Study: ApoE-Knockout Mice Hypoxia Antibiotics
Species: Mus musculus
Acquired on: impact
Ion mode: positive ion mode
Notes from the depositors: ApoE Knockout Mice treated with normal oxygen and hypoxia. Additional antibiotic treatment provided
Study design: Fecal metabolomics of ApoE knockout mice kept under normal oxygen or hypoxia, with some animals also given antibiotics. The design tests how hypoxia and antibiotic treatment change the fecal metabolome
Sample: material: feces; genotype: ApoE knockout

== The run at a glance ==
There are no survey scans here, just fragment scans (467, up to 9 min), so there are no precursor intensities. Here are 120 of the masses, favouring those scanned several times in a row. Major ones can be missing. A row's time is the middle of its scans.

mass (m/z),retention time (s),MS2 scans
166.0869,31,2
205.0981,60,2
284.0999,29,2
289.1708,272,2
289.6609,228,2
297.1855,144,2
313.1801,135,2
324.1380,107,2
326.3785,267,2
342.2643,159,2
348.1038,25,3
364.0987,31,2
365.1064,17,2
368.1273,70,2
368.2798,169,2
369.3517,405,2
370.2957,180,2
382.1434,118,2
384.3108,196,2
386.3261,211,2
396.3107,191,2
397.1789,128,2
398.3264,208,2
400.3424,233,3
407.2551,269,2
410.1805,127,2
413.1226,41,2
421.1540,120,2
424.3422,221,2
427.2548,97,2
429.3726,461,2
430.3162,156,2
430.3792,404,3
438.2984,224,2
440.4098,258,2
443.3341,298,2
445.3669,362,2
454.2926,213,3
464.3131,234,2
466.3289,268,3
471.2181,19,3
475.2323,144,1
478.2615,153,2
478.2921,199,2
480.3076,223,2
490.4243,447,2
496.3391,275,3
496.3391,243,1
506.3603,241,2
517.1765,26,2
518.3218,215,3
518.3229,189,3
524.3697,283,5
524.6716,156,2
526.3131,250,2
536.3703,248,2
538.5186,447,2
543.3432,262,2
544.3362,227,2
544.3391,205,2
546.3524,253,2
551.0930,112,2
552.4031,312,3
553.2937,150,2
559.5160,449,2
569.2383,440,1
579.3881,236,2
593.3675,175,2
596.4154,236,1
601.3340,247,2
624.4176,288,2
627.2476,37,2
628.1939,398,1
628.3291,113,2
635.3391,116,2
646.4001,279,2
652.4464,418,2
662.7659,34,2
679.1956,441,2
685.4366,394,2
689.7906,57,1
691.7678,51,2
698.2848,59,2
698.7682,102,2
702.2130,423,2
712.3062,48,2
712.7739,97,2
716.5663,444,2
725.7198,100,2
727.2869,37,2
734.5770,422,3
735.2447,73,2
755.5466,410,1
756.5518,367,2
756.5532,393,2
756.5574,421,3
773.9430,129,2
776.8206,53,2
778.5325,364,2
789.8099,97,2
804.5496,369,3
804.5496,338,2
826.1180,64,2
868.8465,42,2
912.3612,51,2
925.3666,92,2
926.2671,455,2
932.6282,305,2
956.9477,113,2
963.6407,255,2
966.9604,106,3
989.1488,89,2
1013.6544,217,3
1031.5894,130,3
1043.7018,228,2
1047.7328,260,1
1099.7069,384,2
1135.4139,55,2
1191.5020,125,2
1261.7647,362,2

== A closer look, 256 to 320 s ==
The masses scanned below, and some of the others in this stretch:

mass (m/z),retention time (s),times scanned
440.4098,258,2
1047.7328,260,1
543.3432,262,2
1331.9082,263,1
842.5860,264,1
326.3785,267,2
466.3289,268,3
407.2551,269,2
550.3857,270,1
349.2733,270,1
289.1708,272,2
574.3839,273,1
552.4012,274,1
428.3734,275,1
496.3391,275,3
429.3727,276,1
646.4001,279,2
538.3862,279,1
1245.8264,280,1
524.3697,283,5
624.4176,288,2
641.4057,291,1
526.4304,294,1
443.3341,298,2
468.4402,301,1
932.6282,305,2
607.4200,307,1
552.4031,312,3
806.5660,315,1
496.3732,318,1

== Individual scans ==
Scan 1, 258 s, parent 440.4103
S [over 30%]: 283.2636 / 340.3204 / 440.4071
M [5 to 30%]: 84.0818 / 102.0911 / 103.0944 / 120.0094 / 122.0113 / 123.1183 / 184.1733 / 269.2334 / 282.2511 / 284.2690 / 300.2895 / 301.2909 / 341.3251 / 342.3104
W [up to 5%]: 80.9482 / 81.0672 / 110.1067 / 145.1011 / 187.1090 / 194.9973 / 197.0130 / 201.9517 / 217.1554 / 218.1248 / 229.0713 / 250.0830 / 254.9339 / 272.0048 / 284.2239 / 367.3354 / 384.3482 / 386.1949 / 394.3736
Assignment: Ion formula probably C27H54NO3+. A better scan would help confirm this.
Peak formulas, by exact mass:
- m/z 84.0818 C5H10N+
- m/z 102.0911 C5H12NO+
- m/z 145.1011 C11H13+
- m/z 283.2636 C18H35O2+
- m/z 284.2239 C16H30NO3+
- m/z 300.2895 C18H38NO2+
- m/z 340.3204 C21H42NO2+
- m/z 384.3482 C23H46NO3+ (C4H8 lost)
- m/z 440.4071 C27H54NO3+ (precursor)

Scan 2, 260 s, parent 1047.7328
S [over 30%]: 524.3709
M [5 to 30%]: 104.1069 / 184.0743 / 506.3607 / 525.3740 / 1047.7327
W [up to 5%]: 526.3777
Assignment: Ion formula C52H109N2O14P2+; adduct and structure open. Much of the strong signal is not assigned to this ion.

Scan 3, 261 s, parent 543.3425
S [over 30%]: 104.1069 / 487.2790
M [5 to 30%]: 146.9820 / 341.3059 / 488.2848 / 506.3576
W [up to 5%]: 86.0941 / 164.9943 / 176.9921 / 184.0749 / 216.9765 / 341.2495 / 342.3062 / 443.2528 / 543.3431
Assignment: A weak lead: LPS 18:0, C24H48NO9P, [M+NH4]+. This ion alone may not settle the call.
Peak formulas, by exact mass:
- m/z 104.1069 C5H14NO+
- m/z 487.2790 C20H44N2O9P+ (C4H8 lost)
- m/z 543.3431 C24H52N2O9P+ (precursor)

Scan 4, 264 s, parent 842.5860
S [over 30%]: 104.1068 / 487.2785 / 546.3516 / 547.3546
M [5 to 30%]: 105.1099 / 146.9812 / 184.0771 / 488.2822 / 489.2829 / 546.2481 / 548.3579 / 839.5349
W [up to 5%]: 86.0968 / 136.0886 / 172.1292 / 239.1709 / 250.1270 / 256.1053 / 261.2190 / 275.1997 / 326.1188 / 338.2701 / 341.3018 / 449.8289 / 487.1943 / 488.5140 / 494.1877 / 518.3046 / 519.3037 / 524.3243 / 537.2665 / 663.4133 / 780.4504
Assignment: Ion formula probably C46H85NO10P+. A better scan would help confirm this.
Peak formulas, by exact mass:
- m/z 86.0968 C5H12N+
- m/z 104.1068 C5H14NO+
- m/z 184.0771 C12H10NO+
- m/z 275.1997 C18H27O2+
- m/z 326.1188 C22H16NO2+
- m/z 546.2481 C25H41NO10P+

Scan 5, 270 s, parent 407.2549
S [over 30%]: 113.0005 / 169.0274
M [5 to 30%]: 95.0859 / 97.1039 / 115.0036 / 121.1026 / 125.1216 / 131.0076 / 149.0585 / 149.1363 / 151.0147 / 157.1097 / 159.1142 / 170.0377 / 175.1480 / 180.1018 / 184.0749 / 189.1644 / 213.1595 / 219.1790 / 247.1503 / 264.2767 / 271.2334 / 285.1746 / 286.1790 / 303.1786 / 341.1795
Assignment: C20H40O6P+; most likely C20H39O6P as [M+H]+. No structure assigned. A better scan would help confirm this.
Ranked candidates:
- 0.11 CCCCCCCCCCCCCCCC(=O)OCC1COP(=O)(OC)O1 as [M+H]+ (in silico)
- 0.06 CCCCCCCCCCCCCCCC(=O)OCC(O)COP(=O)(O)OC as [M+H-H2O]+
- 0.83 not listed
Peak formulas, by exact mass:
- m/z 95.0859 C7H11+
- m/z 113.0005 CH6O4P+
- m/z 121.1026 C9H13+
- m/z 149.0585 C9H9O2+
- m/z 151.0147 C4H8O4P+
- m/z 175.1480 C13H19+
- m/z 189.1644 C14H21+

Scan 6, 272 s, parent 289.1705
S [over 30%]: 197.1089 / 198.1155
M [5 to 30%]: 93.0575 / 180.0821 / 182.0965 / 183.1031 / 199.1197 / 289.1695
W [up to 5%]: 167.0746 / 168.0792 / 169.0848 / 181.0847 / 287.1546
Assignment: [M+H]+ of C20H20N2; best candidate, uncertain: DTPD, Cc1ccccc1Nc1ccc(Nc2ccccc2C)cc1. Likely class: Benzene and substituted derivatives.
Ranked candidates for C20H20N2 [M+H]+:
- 0.67 DTPD, Cc1ccccc1Nc1ccc(Nc2ccccc2C)cc1
- 0.08 1-N,4-N-bis(4-methylphenyl)benzene-1,4-diamine, Cc1ccc(Nc2ccc(Nc3ccc(C)cc3)cc2)cc1
- 0.03 1-N,4-N-bis(3-methylphenyl)benzene-1,4-diamine, Cc1cccc(Nc2ccc(Nc3cccc(C)c3)cc2)c1
- 0.22 not listed
Peak formulas, by exact mass:
- m/z 180.0821 C13H10N+
- m/z 182.0965 C13H12N+
- m/z 197.1089 C13H13N2+ (C7H8 lost)
- m/z 289.1695 C20H21N2+ (precursor)

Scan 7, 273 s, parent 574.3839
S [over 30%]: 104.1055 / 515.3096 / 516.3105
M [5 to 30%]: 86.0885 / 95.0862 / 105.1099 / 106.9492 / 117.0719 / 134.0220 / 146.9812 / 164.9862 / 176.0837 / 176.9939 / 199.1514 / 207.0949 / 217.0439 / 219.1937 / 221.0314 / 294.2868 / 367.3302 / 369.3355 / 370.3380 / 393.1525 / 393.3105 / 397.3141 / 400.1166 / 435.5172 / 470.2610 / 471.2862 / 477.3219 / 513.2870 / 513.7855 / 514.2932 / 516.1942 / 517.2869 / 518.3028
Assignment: A weak lead: LPC 20:0, C28H58NO7P, [M+Na]+.
Peak formulas, by exact mass:
- m/z 95.0862 C7H11+
- m/z 146.9812 C2H5NaO4P+
- m/z 219.1937 C12H27O3+
- m/z 369.3355 C23H45O3+
- m/z 471.2862 C23H45NaO6P+
- m/z 515.3096 C25H49NaO7P+ (C3H9N lost)

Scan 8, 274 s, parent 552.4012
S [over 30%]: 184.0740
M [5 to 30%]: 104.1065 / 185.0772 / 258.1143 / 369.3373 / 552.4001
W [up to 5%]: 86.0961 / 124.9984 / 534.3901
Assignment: Appears at about the same time as scan 7, and the two masses fit one molecule, C28H58NO7P, as [M+Na]+ there and [M+H]+ here. Lipid: LPC 20:0 (C28H58NO7P, [M+H]+). Branching and the place of the chain on the backbone are not determined.
Peak formulas, by exact mass:
- m/z 86.0961 C5H12N+
- m/z 104.1065 C5H14NO+
- m/z 184.0740 C5H15NO4P+
- m/z 369.3373 C23H45O3+
- m/z 534.3901 C28H57NO6P+ (H2O lost)

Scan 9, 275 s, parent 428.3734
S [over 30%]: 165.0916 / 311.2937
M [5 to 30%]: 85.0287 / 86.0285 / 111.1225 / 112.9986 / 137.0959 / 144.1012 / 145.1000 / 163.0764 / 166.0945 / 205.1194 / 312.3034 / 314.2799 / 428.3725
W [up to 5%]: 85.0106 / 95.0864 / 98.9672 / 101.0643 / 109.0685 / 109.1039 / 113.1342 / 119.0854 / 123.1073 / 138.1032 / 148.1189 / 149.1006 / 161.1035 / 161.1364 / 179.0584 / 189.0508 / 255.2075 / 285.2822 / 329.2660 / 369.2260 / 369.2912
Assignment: Ion formula probably C25H50NO4+.
Peak formulas, by exact mass:
- m/z 85.0287 C4H5O2+
- m/z 95.0864 C7H11+
- m/z 137.0959 C9H13O+
- m/z 144.1012 C7H14NO2+
- m/z 145.1000 C11H13+
- m/z 163.0764 C10H11O2+
- m/z 165.0916 C10H13O2+
- m/z 311.2937 C20H39O2+
- m/z 428.3725 C25H50NO4+ (precursor)

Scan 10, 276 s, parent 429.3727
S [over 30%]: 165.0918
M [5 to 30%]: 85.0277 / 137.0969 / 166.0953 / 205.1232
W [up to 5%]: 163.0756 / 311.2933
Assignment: C29H49O2+; most likely C29H48O2 as [M+H]+. No structure assigned. Likely class: Prenol lipids.
Ranked candidates for C29H48O2 [M+H]+:
- 0.19 Cc1c(C)c2c(c(C)c1O)CCC(C)(C=CCC(C)CCCC(C)CCCC(C)C)O2
- 0.05 Cc1c(C)c2c(c(C)c1O)CCC(C)(CCCC(C)CCCC(C)CCC1CC1C)O2
- 0.04 C=C(C)C(CCC(C)CCCC(C)C)CCC1(C)CCc2c(C)c(O)c(C)c(C)c2O1
- 0.03 CCCCCCCCCCCCCC=CCC1(C)CCc2c(C)c(O)c(C)c(C)c2O1
- 0.69 not listed
Peak formulas, by exact mass:
- m/z 85.0277 C4H5O2+
- m/z 137.0969 C9H13O+
- m/z 165.0918 C10H13O2+
- m/z 205.1232 C13H17O2+

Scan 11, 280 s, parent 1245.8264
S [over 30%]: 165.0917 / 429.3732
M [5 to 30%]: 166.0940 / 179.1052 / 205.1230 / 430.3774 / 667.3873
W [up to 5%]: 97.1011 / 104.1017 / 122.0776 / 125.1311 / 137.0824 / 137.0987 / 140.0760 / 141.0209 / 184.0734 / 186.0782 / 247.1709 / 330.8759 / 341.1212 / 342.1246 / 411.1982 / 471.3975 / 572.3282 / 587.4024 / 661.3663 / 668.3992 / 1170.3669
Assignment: Ion formula probably C70H117O18+.
Peak formulas, by exact mass:
- m/z 165.0917 C10H13O2+
- m/z 179.1052 C11H15O2+
- m/z 205.1230 C13H17O2+
- m/z 341.1212 C16H21O8+
- m/z 429.3732 C29H49O2+

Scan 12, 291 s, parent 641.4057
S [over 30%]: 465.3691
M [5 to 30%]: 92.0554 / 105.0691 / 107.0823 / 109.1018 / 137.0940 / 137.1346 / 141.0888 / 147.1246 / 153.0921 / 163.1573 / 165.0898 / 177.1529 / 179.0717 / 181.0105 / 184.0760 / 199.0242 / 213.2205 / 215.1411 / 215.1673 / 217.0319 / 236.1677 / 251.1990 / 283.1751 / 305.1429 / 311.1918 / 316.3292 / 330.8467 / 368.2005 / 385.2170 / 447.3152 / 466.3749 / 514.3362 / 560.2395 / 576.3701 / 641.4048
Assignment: Ion formula probably C36H58NaO8+. A better scan would help confirm this.
Peak formulas, by exact mass:
- m/z 105.0691 C8H9+
- m/z 109.1018 C8H13+
- m/z 137.0940 C7H14NaO+
- m/z 141.0888 C6H14NaO2+
- m/z 153.0921 C9H13O2+
- m/z 179.0717 C10H11O3+
- m/z 181.0105 C6H6NaO5+
- m/z 199.0242 C8H7O6+
- m/z 213.2205 C14H29O+
- m/z 215.1411 C13H20NaO+
- m/z 217.0319 C6H10NaO7+
- m/z 283.1751 C12H27O7+
- m/z 385.2170 C18H34NaO7+
- m/z 465.3691 C30H50NaO2+
- m/z 641.4048 C36H58NaO8+ (precursor)

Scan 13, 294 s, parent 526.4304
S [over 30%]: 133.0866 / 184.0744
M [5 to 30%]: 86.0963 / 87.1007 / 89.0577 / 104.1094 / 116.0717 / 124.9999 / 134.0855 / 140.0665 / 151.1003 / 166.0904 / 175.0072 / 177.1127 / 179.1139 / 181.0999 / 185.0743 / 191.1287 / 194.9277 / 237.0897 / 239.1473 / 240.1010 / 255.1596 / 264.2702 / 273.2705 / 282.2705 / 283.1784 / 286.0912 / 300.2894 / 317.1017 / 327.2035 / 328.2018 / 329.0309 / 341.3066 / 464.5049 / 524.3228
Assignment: Low-mass fragments fit 116.0717 C5H10NO2+, 86.0963 C5H12N+.

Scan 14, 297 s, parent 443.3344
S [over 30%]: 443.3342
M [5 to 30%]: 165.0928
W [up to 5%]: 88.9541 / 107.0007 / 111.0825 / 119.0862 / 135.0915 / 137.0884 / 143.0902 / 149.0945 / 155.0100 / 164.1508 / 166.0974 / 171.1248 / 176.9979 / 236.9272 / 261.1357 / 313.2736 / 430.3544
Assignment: Low-mass fragments fit 135.0915 C8H11N2+, 119.0862 C9H11+.

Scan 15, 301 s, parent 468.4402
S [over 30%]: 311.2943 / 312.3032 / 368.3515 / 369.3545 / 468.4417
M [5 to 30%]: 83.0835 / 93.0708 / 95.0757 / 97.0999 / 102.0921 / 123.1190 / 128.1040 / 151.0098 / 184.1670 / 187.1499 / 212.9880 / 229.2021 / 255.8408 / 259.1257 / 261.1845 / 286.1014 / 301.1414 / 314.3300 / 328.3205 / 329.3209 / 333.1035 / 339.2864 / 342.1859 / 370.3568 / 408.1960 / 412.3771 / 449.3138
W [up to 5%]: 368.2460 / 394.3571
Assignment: Tentatively CCCCCCCCCCCCCCCCCC(=O)OCCN1C(C)(C)CC(O)CC1(C)C or a related isomer (C29H57NO3, [M+H]+). Likely class: Fatty Acyls.
Ranked candidates for C29H57NO3 [M+H]+:
- 0.36 CCCCCCCCCCCCCCCCCC(=O)OCCN1C(C)(C)CC(O)CC1(C)C
- 0.64 not listed
Peak formulas, by exact mass:
- m/z 93.0708 C7H9+
- m/z 97.0999 C7H13+
- m/z 102.0921 C5H12NO+
- m/z 311.2943 C20H39O2+
- m/z 328.3205 C20H42NO2+
- m/z 368.3515 C23H46NO2+
- m/z 369.3545 C27H45+
- m/z 412.3771 C25H50NO3+ (C4H8 lost)
- m/z 468.4417 C29H58NO3+ (precursor)

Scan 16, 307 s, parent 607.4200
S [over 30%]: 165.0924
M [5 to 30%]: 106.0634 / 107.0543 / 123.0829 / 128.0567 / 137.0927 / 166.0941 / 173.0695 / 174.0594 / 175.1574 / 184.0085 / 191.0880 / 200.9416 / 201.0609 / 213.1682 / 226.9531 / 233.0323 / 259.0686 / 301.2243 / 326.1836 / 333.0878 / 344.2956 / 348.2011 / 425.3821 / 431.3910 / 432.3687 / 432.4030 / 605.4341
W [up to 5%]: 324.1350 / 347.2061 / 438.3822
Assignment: Ion formula C35H59O8+; adduct and structure open. A better scan would help confirm this.
Peak formulas, by exact mass:
- m/z 165.0924 C10H13O2+
- m/z 201.0609 C5H13O8+
- m/z 431.3910 C29H51O2+

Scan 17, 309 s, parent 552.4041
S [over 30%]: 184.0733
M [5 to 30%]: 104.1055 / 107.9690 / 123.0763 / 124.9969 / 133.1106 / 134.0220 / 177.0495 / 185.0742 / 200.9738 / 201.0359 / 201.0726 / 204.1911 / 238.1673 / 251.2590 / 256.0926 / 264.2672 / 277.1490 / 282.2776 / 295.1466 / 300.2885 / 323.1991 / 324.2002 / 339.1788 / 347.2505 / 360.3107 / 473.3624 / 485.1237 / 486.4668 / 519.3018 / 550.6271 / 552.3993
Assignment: A weak lead: PC O-20:0, C28H58NO7P, [M+H]+.
Peak formulas, by exact mass:
- m/z 184.0733 C5H15NO4P+
- m/z 256.0926 C8H19NO6P+
- m/z 264.2672 C18H34N+
- m/z 282.2776 C18H36NO+
- m/z 300.2885 C18H38NO2+
- m/z 323.1991 C15H32O5P+
- m/z 360.3107 C20H42NO4+
- m/z 552.3993 C28H59NO7P+ (precursor)

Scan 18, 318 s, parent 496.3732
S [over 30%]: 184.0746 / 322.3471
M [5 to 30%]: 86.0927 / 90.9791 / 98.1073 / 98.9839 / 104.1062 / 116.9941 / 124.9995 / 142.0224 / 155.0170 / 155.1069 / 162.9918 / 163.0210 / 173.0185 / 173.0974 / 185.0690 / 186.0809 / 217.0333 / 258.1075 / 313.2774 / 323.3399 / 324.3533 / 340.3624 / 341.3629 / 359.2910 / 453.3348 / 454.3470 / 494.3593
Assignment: Ion formula C25H55NO6P+; adduct and structure open. A better scan would help confirm this.

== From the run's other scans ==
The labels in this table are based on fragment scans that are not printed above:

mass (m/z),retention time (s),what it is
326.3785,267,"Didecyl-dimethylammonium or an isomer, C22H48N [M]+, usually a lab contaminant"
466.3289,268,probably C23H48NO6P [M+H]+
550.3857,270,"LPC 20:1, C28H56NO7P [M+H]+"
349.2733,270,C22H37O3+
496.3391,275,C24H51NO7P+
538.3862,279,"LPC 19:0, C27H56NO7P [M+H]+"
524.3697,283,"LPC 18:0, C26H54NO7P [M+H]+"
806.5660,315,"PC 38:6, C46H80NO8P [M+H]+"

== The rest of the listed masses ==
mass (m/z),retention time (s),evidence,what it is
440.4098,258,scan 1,tentatively C27H54NO3+
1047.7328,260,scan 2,probably C52H109N2O14P2+ (the spectrum may be mixed)
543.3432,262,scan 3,"tentatively LPS 18:0, C24H48NO9P [M+NH4]+"
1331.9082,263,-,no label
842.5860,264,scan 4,tentatively C46H85NO10P+
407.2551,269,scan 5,probably C20H39O6P [M+H]+
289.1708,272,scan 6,"tentatively DTPD, C20H20N2 [M+H]+, usually a lab contaminant"
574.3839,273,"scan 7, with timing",probably [M+Na]+ of the molecule that gives 552.4012 (LPC 20:0)
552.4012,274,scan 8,"LPC 20:0, C28H58NO7P [M+H]+"
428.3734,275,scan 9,tentatively C25H50NO4+
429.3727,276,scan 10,probably C29H48O2 [M+H]+
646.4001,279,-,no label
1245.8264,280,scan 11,tentatively C70H117O18+
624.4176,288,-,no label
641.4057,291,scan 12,tentatively C36H58NaO8+
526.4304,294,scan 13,no label
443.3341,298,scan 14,no label
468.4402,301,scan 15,"tentatively CCCCCCCCCCCCCCCCCC(=O)OCCN1C(C)(C)CC(O)CC1(C)C or an isomer, C29H57NO3 [M+H]+, usually a lab contaminant"
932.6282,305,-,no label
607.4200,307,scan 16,probably C35H59O8+
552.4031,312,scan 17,"tentatively PC O-20:0, C28H58NO7P [M+H]+"
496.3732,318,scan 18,probably C25H55NO6P+

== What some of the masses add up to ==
- At 274 s, 2 masses probably come from one molecule, LPC 20:0 (C28H58NO7P): 552.4012 [M+H]+ and 574.3839 [M+Na]+.